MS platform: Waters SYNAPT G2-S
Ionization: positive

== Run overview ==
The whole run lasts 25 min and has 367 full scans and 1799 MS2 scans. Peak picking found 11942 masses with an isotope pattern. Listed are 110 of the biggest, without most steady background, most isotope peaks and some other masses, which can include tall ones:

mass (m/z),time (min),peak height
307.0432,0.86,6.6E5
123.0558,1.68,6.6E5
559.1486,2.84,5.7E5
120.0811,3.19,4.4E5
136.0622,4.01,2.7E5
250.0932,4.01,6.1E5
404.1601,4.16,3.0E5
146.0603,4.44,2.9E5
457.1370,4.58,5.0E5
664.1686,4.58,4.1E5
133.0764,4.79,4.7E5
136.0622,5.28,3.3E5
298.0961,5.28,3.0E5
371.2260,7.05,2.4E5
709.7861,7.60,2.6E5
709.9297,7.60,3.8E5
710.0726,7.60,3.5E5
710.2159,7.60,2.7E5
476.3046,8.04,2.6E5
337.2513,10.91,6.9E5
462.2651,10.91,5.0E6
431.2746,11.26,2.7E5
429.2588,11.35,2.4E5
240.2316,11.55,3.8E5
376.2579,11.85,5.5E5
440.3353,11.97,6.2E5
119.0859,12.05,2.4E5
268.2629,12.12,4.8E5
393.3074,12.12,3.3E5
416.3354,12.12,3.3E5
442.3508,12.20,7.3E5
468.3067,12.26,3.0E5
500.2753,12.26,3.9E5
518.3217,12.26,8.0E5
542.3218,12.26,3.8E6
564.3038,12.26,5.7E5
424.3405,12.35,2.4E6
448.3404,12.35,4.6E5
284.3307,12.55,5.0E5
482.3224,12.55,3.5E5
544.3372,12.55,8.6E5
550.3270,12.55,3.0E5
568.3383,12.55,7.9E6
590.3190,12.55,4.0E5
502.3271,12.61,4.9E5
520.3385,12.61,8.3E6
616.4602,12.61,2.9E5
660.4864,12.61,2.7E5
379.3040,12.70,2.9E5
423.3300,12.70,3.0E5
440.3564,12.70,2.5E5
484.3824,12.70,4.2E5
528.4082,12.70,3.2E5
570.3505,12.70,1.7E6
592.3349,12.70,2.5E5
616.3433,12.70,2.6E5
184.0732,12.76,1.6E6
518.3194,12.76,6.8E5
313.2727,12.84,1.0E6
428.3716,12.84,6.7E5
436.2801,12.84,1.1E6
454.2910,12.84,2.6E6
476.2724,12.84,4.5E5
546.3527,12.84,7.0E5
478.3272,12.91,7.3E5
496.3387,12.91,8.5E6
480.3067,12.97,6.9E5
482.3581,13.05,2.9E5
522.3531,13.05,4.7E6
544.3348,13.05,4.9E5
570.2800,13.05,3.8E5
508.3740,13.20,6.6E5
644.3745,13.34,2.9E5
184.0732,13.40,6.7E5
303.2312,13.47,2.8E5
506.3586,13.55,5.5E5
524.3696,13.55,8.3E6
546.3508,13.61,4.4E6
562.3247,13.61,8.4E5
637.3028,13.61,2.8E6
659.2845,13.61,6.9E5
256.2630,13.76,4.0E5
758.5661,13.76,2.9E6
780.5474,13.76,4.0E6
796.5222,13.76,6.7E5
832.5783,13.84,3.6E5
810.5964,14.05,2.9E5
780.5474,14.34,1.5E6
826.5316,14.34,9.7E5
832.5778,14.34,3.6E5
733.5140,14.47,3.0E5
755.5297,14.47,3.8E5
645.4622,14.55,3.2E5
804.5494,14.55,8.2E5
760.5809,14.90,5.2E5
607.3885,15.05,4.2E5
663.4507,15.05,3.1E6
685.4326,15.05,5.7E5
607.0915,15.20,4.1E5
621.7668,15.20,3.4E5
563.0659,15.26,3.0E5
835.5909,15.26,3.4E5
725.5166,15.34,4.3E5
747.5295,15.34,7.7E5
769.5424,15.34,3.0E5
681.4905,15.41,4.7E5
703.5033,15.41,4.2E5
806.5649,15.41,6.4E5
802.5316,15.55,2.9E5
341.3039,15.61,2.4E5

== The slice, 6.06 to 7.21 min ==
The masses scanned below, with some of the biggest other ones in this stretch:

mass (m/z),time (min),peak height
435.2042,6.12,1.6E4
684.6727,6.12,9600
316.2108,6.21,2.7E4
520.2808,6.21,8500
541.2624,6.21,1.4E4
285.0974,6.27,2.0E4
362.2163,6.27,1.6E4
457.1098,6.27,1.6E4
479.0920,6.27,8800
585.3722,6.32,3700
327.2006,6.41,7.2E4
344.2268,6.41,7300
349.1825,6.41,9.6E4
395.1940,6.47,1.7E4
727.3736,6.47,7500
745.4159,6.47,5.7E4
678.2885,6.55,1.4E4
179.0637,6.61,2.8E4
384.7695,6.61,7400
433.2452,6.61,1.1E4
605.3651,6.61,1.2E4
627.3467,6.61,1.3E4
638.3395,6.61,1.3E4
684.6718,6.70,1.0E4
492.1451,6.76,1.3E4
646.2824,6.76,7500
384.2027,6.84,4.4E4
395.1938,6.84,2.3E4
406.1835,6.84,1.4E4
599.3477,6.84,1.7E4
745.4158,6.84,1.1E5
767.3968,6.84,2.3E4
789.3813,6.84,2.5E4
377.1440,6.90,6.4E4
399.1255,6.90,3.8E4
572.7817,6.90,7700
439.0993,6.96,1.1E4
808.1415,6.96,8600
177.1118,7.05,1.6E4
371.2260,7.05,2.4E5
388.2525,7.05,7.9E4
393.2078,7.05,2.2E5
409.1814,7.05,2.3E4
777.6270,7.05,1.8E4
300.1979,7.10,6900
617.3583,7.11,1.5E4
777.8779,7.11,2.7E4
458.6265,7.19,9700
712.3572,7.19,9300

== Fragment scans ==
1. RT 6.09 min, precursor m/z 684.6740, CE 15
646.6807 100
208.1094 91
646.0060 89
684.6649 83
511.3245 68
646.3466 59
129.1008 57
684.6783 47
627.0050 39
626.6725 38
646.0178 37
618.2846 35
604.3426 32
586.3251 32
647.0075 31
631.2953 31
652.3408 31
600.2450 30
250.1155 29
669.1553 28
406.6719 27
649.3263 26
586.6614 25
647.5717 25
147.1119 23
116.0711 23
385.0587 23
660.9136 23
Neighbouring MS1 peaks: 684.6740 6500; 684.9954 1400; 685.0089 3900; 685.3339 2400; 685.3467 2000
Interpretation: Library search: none. No formula scored well. Small ions: 116.0711 C5H10NO2+. The spectrum may be mixed.

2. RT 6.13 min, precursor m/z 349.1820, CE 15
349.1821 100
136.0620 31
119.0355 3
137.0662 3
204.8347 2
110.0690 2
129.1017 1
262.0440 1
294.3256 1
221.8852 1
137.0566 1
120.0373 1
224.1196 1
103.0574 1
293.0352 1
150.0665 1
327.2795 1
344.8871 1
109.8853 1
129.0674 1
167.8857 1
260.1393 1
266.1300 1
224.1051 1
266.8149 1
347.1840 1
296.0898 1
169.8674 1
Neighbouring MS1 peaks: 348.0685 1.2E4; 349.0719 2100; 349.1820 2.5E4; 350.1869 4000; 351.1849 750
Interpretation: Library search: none. No formula scored well.

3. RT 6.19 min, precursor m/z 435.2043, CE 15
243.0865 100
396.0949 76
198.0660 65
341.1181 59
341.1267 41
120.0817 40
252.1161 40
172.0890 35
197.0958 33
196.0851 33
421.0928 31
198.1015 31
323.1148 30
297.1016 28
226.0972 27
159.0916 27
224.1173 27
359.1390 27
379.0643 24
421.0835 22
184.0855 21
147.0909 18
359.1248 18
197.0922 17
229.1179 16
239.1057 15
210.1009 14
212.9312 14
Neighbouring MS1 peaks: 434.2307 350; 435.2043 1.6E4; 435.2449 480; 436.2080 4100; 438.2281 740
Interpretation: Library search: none. No formula scored well. Small ions: 159.0916 C10H11N2+, 120.0817 C8H10N+. Commonly read as 159.0916 (tryptophan immonium), 120.0817 (phenylalanine immonium), though other structures fit.

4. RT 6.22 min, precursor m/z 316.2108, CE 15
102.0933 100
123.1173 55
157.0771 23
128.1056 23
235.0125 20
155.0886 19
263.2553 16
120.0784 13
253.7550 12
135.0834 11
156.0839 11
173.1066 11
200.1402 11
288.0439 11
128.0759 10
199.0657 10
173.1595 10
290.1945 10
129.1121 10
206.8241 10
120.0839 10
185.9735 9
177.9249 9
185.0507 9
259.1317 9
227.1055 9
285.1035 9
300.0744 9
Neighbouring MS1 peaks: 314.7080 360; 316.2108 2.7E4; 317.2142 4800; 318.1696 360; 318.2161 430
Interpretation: Composition C16H30NO5+; not identified further. A better scan would help confirm this. Much of the strong signal is not assigned to this ion.

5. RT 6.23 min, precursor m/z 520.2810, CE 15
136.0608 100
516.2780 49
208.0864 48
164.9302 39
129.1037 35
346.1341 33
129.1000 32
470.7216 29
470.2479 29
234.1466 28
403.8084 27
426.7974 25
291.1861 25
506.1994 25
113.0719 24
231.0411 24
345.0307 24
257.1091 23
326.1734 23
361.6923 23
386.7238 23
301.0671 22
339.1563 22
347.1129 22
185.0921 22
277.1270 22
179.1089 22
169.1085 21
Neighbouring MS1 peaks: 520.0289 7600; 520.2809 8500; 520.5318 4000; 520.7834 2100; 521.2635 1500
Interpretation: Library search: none. No formula scored well. Small ions: 129.1037 C6H13N2O+, 113.0719 C5H9N2O+. The spectrum may be mixed.

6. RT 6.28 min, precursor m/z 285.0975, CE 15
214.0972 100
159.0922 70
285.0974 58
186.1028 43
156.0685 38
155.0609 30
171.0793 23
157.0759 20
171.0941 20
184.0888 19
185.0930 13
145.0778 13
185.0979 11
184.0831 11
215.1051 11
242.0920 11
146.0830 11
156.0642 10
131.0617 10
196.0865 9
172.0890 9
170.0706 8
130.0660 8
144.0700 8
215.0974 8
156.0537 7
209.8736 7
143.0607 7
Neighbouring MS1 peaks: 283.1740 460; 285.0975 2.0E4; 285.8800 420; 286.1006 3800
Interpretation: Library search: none. Candidate ion formulas, none certain: C14H13N4O3+, score 0.54. Top candidate: [M+H]+ of C14H12N4O3. If C14H13N4O3+: fragment formulas: 242.0920 C13H12N3O2+, 214.0972 C12H12N3O+, 196.0865 C12H10N3+, 186.1028 C11H12N3+, 170.0706 C10H8N3+, 159.0922 C10H11N2+, 157.0759 C10H9N2+, 155.0609 C10H7N2+, 143.0607 C9H7N2+, 131.0617 C8H7N2+, 130.0660 C9H8N+.

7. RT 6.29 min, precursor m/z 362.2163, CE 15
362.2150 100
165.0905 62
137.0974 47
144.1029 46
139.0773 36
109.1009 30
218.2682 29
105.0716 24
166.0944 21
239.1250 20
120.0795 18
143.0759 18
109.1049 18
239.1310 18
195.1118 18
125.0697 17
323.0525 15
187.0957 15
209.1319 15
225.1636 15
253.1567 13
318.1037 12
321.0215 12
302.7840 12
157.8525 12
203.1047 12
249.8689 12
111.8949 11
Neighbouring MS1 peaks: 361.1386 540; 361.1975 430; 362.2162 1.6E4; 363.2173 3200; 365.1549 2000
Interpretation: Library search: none. No formula scored well. Small ions: 144.1029 C7H14NO2+, 137.0974 C9H13O+, 109.1009 C8H13+.

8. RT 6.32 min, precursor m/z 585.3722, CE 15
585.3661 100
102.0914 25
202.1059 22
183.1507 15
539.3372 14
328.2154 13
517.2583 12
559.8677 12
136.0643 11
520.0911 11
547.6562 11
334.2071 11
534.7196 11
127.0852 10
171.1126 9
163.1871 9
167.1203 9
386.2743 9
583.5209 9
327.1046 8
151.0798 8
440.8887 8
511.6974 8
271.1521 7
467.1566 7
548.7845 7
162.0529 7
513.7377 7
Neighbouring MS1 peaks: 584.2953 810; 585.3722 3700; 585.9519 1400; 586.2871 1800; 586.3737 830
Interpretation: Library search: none. No formula scored well. Losses from the precursor: C2H6O to 539.3372. The spectrum may be mixed.

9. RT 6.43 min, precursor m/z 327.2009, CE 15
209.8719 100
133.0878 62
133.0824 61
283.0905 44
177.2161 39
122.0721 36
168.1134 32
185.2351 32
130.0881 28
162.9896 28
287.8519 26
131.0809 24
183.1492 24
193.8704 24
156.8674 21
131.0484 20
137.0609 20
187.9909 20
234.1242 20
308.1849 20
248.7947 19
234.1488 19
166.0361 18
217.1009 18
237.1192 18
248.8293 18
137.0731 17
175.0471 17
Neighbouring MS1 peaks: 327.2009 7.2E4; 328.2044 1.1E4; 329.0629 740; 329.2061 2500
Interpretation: Tentative composition C14H31O8+. A better scan would help confirm this. Much of the strong signal is not assigned to this ion.

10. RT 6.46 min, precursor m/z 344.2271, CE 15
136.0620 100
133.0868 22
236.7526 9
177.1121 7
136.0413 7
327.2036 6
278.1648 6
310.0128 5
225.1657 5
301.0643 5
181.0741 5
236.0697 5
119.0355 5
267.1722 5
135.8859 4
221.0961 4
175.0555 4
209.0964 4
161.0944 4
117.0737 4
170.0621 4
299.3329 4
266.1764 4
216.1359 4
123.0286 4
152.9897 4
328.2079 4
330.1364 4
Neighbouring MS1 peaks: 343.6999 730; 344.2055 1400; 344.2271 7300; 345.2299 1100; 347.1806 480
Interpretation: Appears at about the same time as scan 9, and the two masses fit one molecule, C14H30O8, as [M+H]+ there and [M+NH4]+ here. That would make the ion C14H34NO8+.
Annotated peaks: 133.0868 = C6H13O3+ | 177.1121 = C8H17O4+ | 327.2036 = C14H31O8+

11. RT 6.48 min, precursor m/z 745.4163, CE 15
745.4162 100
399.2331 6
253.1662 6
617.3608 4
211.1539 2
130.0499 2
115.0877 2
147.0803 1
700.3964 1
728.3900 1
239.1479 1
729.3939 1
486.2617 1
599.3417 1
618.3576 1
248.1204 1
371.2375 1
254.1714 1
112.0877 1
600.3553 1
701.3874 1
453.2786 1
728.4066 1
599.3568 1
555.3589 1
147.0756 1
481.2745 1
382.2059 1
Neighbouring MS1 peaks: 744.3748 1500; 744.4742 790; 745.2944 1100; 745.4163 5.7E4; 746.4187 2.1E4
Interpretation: Ion C31H57N10O11+, likely [M+H]+ of C31H56N10O11; structure open. (p = 0.78).
Annotated peaks: 112.0877 = C5H10N3+ | 115.0877 = C5H11N2O+ | 130.0499 = C5H8NO3+ | 147.0803 = C10H11O+ | 211.1539 = C8H17N7+• | 700.3964 = C30H54N9O10+ | 701.3874 = C30H53N8O11+ | 729.3939 = C30H53N10O11+ | 745.4162 = C31H57N10O11+ precursor

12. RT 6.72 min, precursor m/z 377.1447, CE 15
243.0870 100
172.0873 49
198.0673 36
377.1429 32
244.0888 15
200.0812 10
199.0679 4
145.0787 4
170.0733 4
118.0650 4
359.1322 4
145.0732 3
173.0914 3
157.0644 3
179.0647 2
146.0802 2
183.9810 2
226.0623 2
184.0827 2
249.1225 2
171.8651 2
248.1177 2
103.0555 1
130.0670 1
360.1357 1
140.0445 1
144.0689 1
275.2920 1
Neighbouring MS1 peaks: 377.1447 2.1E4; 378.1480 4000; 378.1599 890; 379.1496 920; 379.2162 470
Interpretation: [M+H]+ of C17H20N4O6: Riboflavin, Cc1cc2nc3c(=O)[nH]c(=O)nc-3n(CC(O)C(O)C(O)CO)c2cc1C, or an isomer much like it. (p = 0.99). Likely class: Pteridines and derivatives.
Structure candidates for C17H20N4O6 [M+H]+, most likely first: Riboflavin, Cc1cc2nc3c(=O)[nH]c(=O)nc-3n(CC(O)C(O)C(O)CO)c2cc1C (0.44) | something else (0.56)
Annotated peaks: 172.0873 = C10H10N3+ | 198.0673 = C11H8N3O+ | 200.0812 = C11H10N3O+ | 377.1429 = C17H21N4O6+ precursor

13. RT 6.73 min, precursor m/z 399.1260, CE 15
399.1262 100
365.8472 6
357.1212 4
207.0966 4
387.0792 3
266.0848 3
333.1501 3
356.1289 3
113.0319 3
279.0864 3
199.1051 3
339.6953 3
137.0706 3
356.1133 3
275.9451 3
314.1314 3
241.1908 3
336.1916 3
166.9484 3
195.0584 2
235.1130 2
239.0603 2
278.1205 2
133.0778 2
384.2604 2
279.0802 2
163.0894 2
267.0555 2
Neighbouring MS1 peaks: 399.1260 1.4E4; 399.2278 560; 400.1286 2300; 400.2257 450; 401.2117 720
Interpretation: Appears at about the same time as scan 12, and together they fit one molecule, C17H20N4O6, as [M+H]+ there and [M+Na]+ here. So this ion is probably C17H20N4NaO6+.

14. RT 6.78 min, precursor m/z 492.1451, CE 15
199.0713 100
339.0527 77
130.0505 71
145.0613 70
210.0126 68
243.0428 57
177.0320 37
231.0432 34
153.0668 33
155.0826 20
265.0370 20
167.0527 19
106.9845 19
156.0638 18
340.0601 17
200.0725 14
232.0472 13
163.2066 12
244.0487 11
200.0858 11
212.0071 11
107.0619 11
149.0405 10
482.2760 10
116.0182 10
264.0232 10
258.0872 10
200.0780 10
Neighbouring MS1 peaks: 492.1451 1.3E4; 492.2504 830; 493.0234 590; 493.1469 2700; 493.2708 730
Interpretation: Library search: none. No formula scored well. Small ions: 130.0505 C5H8NO3+.

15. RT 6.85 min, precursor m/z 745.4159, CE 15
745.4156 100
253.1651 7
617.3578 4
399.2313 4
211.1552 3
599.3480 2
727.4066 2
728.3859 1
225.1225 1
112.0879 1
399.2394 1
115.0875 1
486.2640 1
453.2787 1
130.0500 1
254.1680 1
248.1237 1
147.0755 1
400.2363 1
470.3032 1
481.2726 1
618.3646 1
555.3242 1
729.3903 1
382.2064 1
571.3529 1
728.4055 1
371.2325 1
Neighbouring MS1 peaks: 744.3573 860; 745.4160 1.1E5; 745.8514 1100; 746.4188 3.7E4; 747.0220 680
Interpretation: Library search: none. Candidate ion formulas, none certain: C31H57N10O11+, score 0.17. Losses from the precursor: H2O to 727.4066. Small ions: 130.0500 C5H8NO3+, 115.0875 C5H11N2O+.

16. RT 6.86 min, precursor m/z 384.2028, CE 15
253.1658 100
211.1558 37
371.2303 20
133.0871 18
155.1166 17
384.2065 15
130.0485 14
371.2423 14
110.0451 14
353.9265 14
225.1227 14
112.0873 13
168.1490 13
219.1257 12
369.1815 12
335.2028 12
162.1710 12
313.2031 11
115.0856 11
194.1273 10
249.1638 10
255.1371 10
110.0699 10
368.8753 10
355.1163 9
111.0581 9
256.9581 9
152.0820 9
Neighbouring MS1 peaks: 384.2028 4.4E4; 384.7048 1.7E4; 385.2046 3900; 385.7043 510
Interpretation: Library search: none. No formula scored well. Small ions: 162.1710 C6H20N5+, 133.0871 C6H13O3+. Commonly read as 133.0871 (polyethylene glycol unit), though other structures fit.

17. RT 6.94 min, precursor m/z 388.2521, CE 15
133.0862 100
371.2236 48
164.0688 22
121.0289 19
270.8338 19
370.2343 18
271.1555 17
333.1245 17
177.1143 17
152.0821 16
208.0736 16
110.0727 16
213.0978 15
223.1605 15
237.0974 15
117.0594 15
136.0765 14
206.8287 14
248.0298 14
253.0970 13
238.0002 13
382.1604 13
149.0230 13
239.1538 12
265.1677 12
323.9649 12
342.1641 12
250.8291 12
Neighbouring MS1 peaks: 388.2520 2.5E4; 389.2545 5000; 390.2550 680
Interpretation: Likely Octaethylene glycol, OCCOCCOCCOCCOCCOCCOCCOCCO (C16H34O9, [M+NH4]+).

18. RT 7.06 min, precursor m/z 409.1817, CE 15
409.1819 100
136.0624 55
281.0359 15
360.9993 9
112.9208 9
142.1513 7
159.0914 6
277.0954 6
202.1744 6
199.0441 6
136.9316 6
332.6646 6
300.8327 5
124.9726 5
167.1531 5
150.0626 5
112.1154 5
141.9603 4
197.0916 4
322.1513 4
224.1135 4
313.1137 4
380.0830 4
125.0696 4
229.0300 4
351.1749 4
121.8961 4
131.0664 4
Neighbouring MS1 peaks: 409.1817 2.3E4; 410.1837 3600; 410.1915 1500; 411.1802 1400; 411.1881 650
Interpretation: Appears at about the same time as scan 17, and together they fit one molecule, C16H34O9, as [M+NH4]+ there and [M+K]+ here. So this ion is probably C16H34KO9+.

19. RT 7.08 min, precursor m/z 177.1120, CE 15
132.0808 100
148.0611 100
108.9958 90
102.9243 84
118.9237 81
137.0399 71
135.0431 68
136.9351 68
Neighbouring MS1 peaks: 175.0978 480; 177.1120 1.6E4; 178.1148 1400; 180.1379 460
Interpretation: Tentative composition C8H17O4+. Possibly formed in the source. Much of the strong signal is not assigned to this ion.

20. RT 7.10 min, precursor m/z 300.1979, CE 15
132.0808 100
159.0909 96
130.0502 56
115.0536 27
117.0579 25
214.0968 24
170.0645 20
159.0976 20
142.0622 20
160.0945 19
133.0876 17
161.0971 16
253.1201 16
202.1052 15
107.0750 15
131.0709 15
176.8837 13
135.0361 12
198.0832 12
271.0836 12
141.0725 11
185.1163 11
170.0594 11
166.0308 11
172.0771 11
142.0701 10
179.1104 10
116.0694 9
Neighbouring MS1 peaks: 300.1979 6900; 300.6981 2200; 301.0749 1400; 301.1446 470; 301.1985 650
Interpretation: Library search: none. No formula scored well. Small ions: 132.0808 C9H10N+.

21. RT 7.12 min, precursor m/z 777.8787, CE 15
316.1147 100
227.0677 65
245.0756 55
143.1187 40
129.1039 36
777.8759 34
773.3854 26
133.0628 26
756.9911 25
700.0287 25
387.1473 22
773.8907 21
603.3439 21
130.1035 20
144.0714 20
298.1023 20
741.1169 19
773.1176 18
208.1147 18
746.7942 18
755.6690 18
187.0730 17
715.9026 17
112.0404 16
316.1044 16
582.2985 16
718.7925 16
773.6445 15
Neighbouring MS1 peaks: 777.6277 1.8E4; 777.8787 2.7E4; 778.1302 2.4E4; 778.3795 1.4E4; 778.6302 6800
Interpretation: Reads as multiply charged ion. This ion alone may not settle the call. (p = 0.90) The spectrum may be mixed.

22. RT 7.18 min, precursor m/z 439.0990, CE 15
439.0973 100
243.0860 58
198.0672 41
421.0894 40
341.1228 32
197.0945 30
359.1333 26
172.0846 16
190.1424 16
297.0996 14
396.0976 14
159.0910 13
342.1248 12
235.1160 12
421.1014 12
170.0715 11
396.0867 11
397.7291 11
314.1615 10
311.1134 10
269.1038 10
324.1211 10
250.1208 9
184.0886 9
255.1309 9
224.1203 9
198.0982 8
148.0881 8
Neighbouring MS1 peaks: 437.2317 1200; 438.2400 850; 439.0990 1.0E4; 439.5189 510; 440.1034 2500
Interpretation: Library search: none. No formula scored well. Losses from the precursor: H2O to 421.0894, HNCO to 396.0976, HPO3 to 359.1333, H3PO4 to 341.1228.

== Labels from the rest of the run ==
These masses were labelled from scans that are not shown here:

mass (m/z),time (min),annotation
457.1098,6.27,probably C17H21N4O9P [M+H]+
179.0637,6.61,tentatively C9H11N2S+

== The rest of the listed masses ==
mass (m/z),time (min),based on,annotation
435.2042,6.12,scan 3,unlabelled
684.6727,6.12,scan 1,unlabelled
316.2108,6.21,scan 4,probably C16H30NO5+ (the spectrum may be mixed)
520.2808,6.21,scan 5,unlabelled
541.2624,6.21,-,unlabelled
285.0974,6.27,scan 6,unlabelled
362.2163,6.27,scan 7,unlabelled
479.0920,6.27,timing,probably [M+Na]+ of the molecule that gives 457.1098 (C17H21N4O9P)
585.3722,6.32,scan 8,unlabelled
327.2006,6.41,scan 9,"tentatively C14H31O8+ (the spectrum may be mixed), which with 349.1825 and 344.2268 fits [M+H]+ of C14H30O8, in a PEG-type series, so probably a contaminant"
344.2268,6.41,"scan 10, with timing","probably [M+NH4]+ of the molecule that gives 327.2006 (tentatively C14H30O8), in a PEG-type series, so probably a contaminant"
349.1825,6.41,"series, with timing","probably [M+Na]+ of the molecule that gives 327.2006 (tentatively C14H30O8), in a PEG-type series, so probably a contaminant"
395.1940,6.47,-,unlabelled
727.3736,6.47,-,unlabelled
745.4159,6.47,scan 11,probably C31H56N10O11 [M+H]+
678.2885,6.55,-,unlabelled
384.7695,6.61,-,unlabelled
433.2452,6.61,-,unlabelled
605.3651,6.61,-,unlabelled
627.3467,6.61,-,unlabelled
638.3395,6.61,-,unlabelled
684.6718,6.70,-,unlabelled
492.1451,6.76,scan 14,unlabelled
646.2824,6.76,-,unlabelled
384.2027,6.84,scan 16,unlabelled
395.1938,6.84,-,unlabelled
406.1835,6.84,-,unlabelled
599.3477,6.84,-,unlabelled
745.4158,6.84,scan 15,unlabelled
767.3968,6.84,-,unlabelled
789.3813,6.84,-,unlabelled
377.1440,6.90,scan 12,"Riboflavin or an isomer, C17H20N4O6 [M+H]+"
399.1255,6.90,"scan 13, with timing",probably [M+Na]+ of the molecule that gives 377.1440 (Riboflavin or an isomer)
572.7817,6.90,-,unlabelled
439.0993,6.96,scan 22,unlabelled
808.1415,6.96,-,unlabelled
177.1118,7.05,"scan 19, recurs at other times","tentatively C8H17O4+ (the spectrum may be mixed) (perhaps background, or a peak's tail)"
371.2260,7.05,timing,"probably [M+H]+ of the molecule that gives 388.2525 (likely Octaethylene glycol), usually a lab contaminant"
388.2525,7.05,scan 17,"likely Octaethylene glycol, C16H34O9 [M+NH4]+, usually a lab contaminant"
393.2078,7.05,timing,"probably [M+Na]+ of the molecule that gives 388.2525 (likely Octaethylene glycol), usually a lab contaminant"
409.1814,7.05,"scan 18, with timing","probably [M+K]+ of the molecule that gives 388.2525 (likely Octaethylene glycol), usually a lab contaminant"
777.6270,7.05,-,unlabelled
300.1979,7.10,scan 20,unlabelled
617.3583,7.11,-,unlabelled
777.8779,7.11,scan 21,probably a multiply charged ion
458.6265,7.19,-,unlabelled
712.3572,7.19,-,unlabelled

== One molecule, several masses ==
- At 6.27 min, 2 masses probably come from one molecule, C17H21N4O9P: 457.1098 [M+H]+ and 479.0920 [M+Na]+.
- At 6.41 min, 3 masses probably come from one molecule, C14H30O8, in a PEG-type series, so probably a contaminant: 327.2006 [M+H]+, 349.1825 [M+Na]+ and 344.2268 [M+NH4]+.
- At 6.90 min, 2 masses probably come from one molecule, Riboflavin or an isomer (C17H20N4O6): 377.1440 [M+H]+ and 399.1255 [M+Na]+.
- At 7.05 min, 4 masses probably come from one molecule, likely Octaethylene glycol (C16H34O9), usually a lab contaminant: 388.2525 [M+NH4]+, 371.2260 [M+H]+, 393.2078 [M+Na]+ and 409.1814 [M+K]+.